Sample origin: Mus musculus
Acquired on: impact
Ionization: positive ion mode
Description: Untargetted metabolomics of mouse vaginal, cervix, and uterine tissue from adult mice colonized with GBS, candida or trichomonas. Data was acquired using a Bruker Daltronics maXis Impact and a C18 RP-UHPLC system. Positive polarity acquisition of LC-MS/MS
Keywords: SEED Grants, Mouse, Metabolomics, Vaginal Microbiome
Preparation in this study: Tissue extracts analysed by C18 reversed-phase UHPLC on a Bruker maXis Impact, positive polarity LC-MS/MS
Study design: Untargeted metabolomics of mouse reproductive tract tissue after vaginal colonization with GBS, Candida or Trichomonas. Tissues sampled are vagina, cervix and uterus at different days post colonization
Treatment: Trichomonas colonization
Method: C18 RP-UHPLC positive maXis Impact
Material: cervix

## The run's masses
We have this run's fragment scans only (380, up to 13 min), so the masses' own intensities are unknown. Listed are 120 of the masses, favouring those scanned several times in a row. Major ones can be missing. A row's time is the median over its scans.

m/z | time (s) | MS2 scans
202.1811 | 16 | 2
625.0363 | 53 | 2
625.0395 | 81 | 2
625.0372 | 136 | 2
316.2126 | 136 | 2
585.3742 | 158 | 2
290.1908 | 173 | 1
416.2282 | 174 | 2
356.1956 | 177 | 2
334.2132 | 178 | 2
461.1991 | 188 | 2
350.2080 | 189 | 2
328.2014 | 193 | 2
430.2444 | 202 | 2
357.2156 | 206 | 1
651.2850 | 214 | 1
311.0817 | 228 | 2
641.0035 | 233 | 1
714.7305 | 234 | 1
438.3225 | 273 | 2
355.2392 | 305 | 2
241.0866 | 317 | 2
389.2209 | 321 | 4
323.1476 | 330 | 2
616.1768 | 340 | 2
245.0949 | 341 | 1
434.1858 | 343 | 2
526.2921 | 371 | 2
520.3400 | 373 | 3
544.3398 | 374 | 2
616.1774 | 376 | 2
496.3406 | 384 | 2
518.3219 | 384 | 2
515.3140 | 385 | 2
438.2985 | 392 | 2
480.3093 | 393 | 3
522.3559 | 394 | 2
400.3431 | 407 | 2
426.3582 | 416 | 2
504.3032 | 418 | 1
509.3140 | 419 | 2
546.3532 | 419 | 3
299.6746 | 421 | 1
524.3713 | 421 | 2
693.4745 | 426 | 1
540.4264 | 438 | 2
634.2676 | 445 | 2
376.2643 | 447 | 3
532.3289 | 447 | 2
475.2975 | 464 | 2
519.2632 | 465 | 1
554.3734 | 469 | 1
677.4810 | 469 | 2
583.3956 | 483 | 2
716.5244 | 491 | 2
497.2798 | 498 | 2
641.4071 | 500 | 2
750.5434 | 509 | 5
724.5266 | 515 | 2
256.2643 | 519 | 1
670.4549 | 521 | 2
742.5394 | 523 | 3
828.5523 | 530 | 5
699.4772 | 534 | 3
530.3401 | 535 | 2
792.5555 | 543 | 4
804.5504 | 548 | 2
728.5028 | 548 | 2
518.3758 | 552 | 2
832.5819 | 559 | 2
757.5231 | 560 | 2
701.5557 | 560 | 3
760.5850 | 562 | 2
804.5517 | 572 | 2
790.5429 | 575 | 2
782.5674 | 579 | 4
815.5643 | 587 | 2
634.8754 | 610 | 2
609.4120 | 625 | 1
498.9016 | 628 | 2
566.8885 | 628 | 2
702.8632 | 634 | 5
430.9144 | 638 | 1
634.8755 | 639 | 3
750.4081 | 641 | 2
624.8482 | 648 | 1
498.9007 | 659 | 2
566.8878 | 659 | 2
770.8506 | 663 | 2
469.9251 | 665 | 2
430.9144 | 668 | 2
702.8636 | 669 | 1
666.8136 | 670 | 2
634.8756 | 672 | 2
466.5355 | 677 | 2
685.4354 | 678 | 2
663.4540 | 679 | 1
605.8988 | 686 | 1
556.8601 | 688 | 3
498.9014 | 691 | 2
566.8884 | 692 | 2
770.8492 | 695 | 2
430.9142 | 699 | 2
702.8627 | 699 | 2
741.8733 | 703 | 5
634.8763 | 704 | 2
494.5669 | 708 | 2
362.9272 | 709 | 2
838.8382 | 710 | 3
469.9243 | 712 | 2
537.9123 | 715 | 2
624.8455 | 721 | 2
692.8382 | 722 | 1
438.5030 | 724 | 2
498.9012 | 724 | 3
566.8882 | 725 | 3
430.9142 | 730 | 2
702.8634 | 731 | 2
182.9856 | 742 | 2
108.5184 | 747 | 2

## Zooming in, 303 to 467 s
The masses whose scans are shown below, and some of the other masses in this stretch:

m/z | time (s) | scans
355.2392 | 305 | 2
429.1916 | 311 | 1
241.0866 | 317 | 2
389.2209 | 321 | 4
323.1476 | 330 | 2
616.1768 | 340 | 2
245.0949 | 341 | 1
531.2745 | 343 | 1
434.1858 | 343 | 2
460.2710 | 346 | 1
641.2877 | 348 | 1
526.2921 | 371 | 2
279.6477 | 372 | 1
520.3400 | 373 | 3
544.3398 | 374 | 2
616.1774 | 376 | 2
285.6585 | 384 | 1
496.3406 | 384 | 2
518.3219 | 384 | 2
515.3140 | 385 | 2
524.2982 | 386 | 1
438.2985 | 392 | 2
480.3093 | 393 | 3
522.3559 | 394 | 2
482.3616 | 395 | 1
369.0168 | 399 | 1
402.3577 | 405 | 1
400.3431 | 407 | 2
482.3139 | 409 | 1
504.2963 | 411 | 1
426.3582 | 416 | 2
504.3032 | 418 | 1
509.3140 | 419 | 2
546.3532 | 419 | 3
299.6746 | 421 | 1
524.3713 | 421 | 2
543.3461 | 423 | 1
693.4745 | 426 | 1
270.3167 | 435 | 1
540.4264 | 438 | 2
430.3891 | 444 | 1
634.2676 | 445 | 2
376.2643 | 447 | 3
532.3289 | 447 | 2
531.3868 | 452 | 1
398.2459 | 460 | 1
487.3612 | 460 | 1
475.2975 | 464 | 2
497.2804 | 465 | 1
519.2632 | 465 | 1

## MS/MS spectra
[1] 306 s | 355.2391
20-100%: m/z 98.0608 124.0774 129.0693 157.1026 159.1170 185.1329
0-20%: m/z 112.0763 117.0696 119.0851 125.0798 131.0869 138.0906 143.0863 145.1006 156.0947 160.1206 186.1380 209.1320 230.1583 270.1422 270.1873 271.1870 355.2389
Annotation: Ion formula probably C22H31N2O2+. (p = 0.77).
Peaks: 355.2389 C22H31N2O2+ precursor; 270.1873 C18H24NO+ (loss of C4H7NO); 185.1329 C14H17+; 159.1170 C12H15+; 157.1026 C12H13+; 156.0947 C12H12+•; 143.0863 C11H11+; 131.0869 C10H11+; 119.0851 C9H11+; 117.0696 C9H9+; 112.0763 C6H10NO+; 98.0608 C5H8NO+

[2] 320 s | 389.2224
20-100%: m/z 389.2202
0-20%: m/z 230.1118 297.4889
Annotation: Ion formula probably C23H30N2NaO2+. A better scan would help confirm this.

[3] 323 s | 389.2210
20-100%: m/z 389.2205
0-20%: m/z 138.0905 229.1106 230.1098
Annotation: Ion formula probably C23H30N2NaO2+. A better scan would help confirm this. (p = 0.78).
Peaks: 389.2205 C23H30N2NaO2+ precursor; 229.1106 C14H15NO2+•; 138.0905 C6H13NNaO+

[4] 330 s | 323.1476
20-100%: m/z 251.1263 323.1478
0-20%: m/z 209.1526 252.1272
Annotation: Likely formula C15H24O6 ([M+Na]+, ion C15H24NaO6+). (p = 0.78).
Structure candidates for C15H24O6 [M+Na]+, most likely first: 2-[2-(2-prop-2-enoyloxypropoxy)propoxy]propyl prop-2-enoate, C=CC(=O)OCC(C)OCC(C)OCC(C)OC(=O)C=C 0.14; C=CC(=O)OC(C)COCC(C)OCC(C)OC(=O)C=C 0.04; none of these 0.82
Peaks: 323.1478 C15H24NaO6+ precursor; 251.1263 C12H20NaO4+ (loss of C3H4O2); 209.1526 C11H22NaO2+

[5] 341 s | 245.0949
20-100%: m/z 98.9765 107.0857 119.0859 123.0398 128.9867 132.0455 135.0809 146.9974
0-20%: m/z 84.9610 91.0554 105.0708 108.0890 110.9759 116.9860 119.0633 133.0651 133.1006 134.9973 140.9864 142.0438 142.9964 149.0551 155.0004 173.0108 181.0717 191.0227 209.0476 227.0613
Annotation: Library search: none. Formula: undetermined. By mass alone: 119.0859 C9H11+, 107.0857 C8H11+, 105.0708 C8H9+, 91.0554 C7H7+.

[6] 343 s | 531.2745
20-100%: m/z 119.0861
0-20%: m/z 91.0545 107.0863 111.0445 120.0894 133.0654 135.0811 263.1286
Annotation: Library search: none. Ranked ion formulas (unconfirmed): C25H43N2O8S+ 0.10. By mass alone: 119.0861 C9H11+.

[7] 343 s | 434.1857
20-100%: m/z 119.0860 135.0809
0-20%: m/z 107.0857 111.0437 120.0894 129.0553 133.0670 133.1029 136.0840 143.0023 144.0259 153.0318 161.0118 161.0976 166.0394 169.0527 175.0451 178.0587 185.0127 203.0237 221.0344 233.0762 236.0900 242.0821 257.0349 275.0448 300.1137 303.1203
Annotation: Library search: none. Formula: undetermined. By mass alone: 119.0860 C9H11+, 107.0857 C8H11+.

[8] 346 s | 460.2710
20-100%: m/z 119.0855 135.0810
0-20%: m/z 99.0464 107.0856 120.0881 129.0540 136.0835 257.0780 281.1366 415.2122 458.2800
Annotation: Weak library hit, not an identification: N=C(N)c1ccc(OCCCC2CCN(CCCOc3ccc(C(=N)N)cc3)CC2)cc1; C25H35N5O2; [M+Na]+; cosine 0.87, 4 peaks. Formula: undetermined. By mass alone: 119.0855 C9H11+, 107.0856 C8H11+.

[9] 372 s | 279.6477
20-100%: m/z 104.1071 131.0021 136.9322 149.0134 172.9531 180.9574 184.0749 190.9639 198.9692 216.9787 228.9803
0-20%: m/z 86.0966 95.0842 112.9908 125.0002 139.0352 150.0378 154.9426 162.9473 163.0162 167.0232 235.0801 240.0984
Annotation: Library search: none. Formula: undetermined.

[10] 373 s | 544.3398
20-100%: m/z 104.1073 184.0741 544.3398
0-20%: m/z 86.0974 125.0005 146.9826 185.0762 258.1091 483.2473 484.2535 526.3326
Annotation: Probably LPC 20:4, C28H50NO7P, as [M+H]+. (p = 0.73).
Peaks: 544.3398 C28H51NO7P+ precursor; 526.3326 C28H49NO6P+ (loss of H2O); 184.0741 C5H15NO4P+; 125.0005 C2H6O4P+; 104.1073 C5H14NO+

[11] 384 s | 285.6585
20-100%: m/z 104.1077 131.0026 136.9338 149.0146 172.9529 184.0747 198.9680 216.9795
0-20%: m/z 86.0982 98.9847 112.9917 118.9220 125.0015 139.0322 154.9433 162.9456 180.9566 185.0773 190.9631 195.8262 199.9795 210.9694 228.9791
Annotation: Reads as inorganic or metal-containing ion. A better scan would help confirm this. (p = 0.77)

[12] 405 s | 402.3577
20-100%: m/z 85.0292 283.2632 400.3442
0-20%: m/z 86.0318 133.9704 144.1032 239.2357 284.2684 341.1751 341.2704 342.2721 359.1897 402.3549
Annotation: Tentatively 2-hexadecanoyloxyethyl-bis(2-hydroxyethyl)-methylazanium, CCCCCCCCCCCCCCCC(=O)OCC[N+](C)(CCO)CCO or a related isomer (C23H48NO4, [M]+). A better scan would help confirm this. (p = 0.64).
Peaks: 283.2632 C18H35O2+; 144.1032 C7H14NO2+; 85.0292 C4H5O2+

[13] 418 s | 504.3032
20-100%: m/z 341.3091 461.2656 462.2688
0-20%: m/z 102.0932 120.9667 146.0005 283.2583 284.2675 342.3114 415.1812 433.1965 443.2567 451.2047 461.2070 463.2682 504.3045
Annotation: A weak lead: LPE 18:0, C23H48NO7P, [M+Na]+. A better scan would help confirm this. (p = 0.57).
Peaks: 504.3045 C23H48NNaO7P+ precursor; 461.2656 C21H43NaO7P+ (loss of C2H5N); 443.2567 C21H41NaO6P+ (loss of C2H7NO); 146.0005 C4H5NO3P+

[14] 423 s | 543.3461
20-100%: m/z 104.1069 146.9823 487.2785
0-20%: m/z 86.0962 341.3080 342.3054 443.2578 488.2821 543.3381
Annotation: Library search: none. Formula: undetermined. By mass alone: 104.1069 C5H14NO+, 86.0962 C5H12N+.

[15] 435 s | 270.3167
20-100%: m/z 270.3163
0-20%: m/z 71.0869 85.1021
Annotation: The ion is C18H40N+. (p = 1.00). Likely class: Organonitrogen compounds.
Peaks: 270.3163 C18H40N+ precursor; 85.1021 C6H13+; 71.0869 C5H11+

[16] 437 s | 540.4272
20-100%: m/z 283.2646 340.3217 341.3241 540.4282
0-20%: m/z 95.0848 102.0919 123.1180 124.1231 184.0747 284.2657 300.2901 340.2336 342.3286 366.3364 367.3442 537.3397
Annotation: Likely formula C31H57NO6 ([M+H]+, ion C31H58NO6+). (p = 0.81). Likely class: Fatty Acyls.
Structure candidates for C31H57NO6 [M+H]+, most likely first: CCCCCCCCCCCCCCCC(=O)OCCN1C(C)(C)CC(OC(=O)CCC(=O)O)CC1(C)C (in silico) 0.23; none of these 0.77
Peaks: 540.4282 C31H58NO6+ precursor; 366.3364 C23H44NO2+; 340.3217 C21H42NO2+; 283.2646 C18H35O2+; 123.1180 C9H15+; 102.0919 C5H12NO+

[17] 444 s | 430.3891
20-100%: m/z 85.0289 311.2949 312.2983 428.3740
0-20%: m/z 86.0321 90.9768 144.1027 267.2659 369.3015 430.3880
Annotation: Ion formula probably C25H52NO4+. (p = 0.69).
Structure candidates for C25H52NO4 [M]+, most likely first: bis(2-hydroxyethyl)-methyl-(2-octadecanoyloxyethyl)azanium, CCCCCCCCCCCCCCCCCC(=O)OCC[N+](C)(CCO)CCO 0.21; none of these 0.79
Peaks: 430.3880 C25H52NO4+ precursor; 311.2949 C20H39O2+; 144.1027 C7H14NO2+; 85.0289 C4H5O2+

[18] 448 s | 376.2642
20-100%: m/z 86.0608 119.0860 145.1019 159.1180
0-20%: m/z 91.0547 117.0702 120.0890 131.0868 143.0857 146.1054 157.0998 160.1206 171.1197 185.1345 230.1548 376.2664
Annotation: Ion formula probably C26H34NO+. (p = 0.58).
Peaks: 376.2664 C26H34NO+ precursor; 185.1345 C14H17+; 159.1180 C12H15+; 145.1019 C11H13+; 131.0868 C10H11+; 119.0860 C9H11+; 117.0702 C9H9+; 86.0608 C4H8NO+

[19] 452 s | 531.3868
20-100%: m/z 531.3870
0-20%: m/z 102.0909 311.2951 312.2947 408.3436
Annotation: Ion formula probably C27H56NaO8+. (p = 0.72). Likely class: Organooxygen compounds. This ion alone may not settle the call.
Peaks: 531.3870 C27H56NaO8+ precursor; 311.2951 C20H39O2+

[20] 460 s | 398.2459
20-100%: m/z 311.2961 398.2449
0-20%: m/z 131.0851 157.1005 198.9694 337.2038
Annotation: The ion is C26H33NNaO+. This ion alone may not settle the call.

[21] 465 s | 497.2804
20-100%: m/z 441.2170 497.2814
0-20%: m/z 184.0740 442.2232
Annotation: [M+H]+ of C24H40N4O5S; best candidate, uncertain: Cc1c(C)c(S(=O)(=O)NC(N)=NCCCC(N)C(=O)OC(C)(C)C)c(C)c2c1OC(C)(C)CC2. A better scan would help confirm this. (p = 0.53).
Structure candidates for C24H40N4O5S [M+H]+, most likely first: Cc1c(C)c(S(=O)(=O)NC(N)=NCCCC(N)C(=O)OC(C)(C)C)c(C)c2c1OC(C)(C)CC2 0.53; none of these 0.47
Peaks: 497.2814 C24H41N4O5S+ precursor; 441.2170 C20H33N4O5S+ (loss of C4H8)

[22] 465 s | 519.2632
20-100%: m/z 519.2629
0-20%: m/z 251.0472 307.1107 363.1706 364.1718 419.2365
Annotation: Appears at about the same time as scan 21, and together they fit one molecule, C24H40N4O5S, as [M+H]+ there and [M+Na]+ here. [M+Na]+ of C24H40N4O5S; best candidate, uncertain: Cc1c(C)c(S(=O)(=O)NC(N)=NCCCC(N)C(=O)OC(C)(C)C)c(C)c2c1OC(C)(C)CC2. This ion alone may not settle the call. (p = 0.54)

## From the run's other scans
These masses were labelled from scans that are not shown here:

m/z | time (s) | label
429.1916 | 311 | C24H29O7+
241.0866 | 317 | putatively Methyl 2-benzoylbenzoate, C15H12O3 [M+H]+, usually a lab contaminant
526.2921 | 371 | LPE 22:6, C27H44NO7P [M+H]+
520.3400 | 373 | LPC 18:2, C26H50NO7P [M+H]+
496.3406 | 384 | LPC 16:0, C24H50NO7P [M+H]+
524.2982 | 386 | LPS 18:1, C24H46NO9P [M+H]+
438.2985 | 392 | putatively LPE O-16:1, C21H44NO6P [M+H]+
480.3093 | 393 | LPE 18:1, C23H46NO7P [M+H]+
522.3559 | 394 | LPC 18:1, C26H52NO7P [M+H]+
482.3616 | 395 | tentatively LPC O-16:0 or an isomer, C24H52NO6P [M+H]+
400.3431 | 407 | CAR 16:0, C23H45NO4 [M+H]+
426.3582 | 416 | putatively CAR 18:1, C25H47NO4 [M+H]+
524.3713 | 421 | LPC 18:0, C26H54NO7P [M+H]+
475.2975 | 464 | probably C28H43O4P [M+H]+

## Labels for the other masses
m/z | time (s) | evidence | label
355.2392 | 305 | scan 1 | tentatively C22H31N2O2+
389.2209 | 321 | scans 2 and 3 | tentatively C23H30N2NaO2+
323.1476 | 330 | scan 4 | probably C15H24O6 [M+Na]+
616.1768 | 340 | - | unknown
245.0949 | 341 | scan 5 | unknown
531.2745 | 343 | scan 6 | unknown
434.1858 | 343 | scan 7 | unknown
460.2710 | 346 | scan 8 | unknown
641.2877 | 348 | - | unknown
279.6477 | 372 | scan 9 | unknown
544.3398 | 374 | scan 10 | likely LPC 20:4, C28H50NO7P [M+H]+
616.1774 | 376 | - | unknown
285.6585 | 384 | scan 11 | probably an inorganic or metal-containing ion
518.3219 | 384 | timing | probably [M+Na]+ of the molecule that gives 496.3406 (LPC 16:0)
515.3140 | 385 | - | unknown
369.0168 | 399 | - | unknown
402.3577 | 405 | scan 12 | tentatively 2-hexadecanoyloxyethyl-bis(2-hydroxyethyl)-methylazanium or an isomer, C23H48NO4 [M]+, usually a lab contaminant
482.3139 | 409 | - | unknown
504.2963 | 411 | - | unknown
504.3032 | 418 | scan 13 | tentatively LPE 18:0, C23H48NO7P [M+Na]+
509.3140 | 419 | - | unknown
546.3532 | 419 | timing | probably [M+Na]+ of the molecule that gives 524.3713 (LPC 18:0)
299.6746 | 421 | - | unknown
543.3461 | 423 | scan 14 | unknown
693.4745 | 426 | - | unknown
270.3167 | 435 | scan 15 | C18H40N+
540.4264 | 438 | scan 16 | probably C31H57NO6 [M+H]+
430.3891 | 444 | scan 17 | tentatively C25H52NO4+
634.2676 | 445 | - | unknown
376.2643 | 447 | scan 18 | tentatively C26H34NO+
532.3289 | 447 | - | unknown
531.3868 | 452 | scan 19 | tentatively C27H56NaO8+
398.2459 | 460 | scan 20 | probably C26H33NNaO+
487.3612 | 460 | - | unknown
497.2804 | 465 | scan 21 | tentatively Cc1c(C)c(S(=O)(=O)NC(N)=NCCCC(N)C(=O)OC(C)(C)C)c(C)c2c1OC(C)(C)CC2, C24H40N4O5S [M+H]+
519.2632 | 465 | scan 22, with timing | probably [M+Na]+ of the molecule that gives 497.2804 (C24H40N4O5S)

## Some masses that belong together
- At 384 s, 2 masses probably come from one molecule, LPC 16:0 (C24H50NO7P): 496.3406 [M+H]+ and 518.3219 [M+Na]+.
- At 421 s, 2 masses probably come from one molecule, LPC 18:0 (C26H54NO7P): 524.3713 [M+H]+ and 546.3532 [M+Na]+.
- At 465 s, 2 masses probably come from one molecule, tentatively Cc1c(C)c(S(=O)(=O)NC(N)=NCCCC(N)C(=O)OC(C)(C)C)c(C)c2c1OC(C)(C)CC2 (C24H40N4O5S): 497.2804 [M+H]+ and 519.2632 [M+Na]+.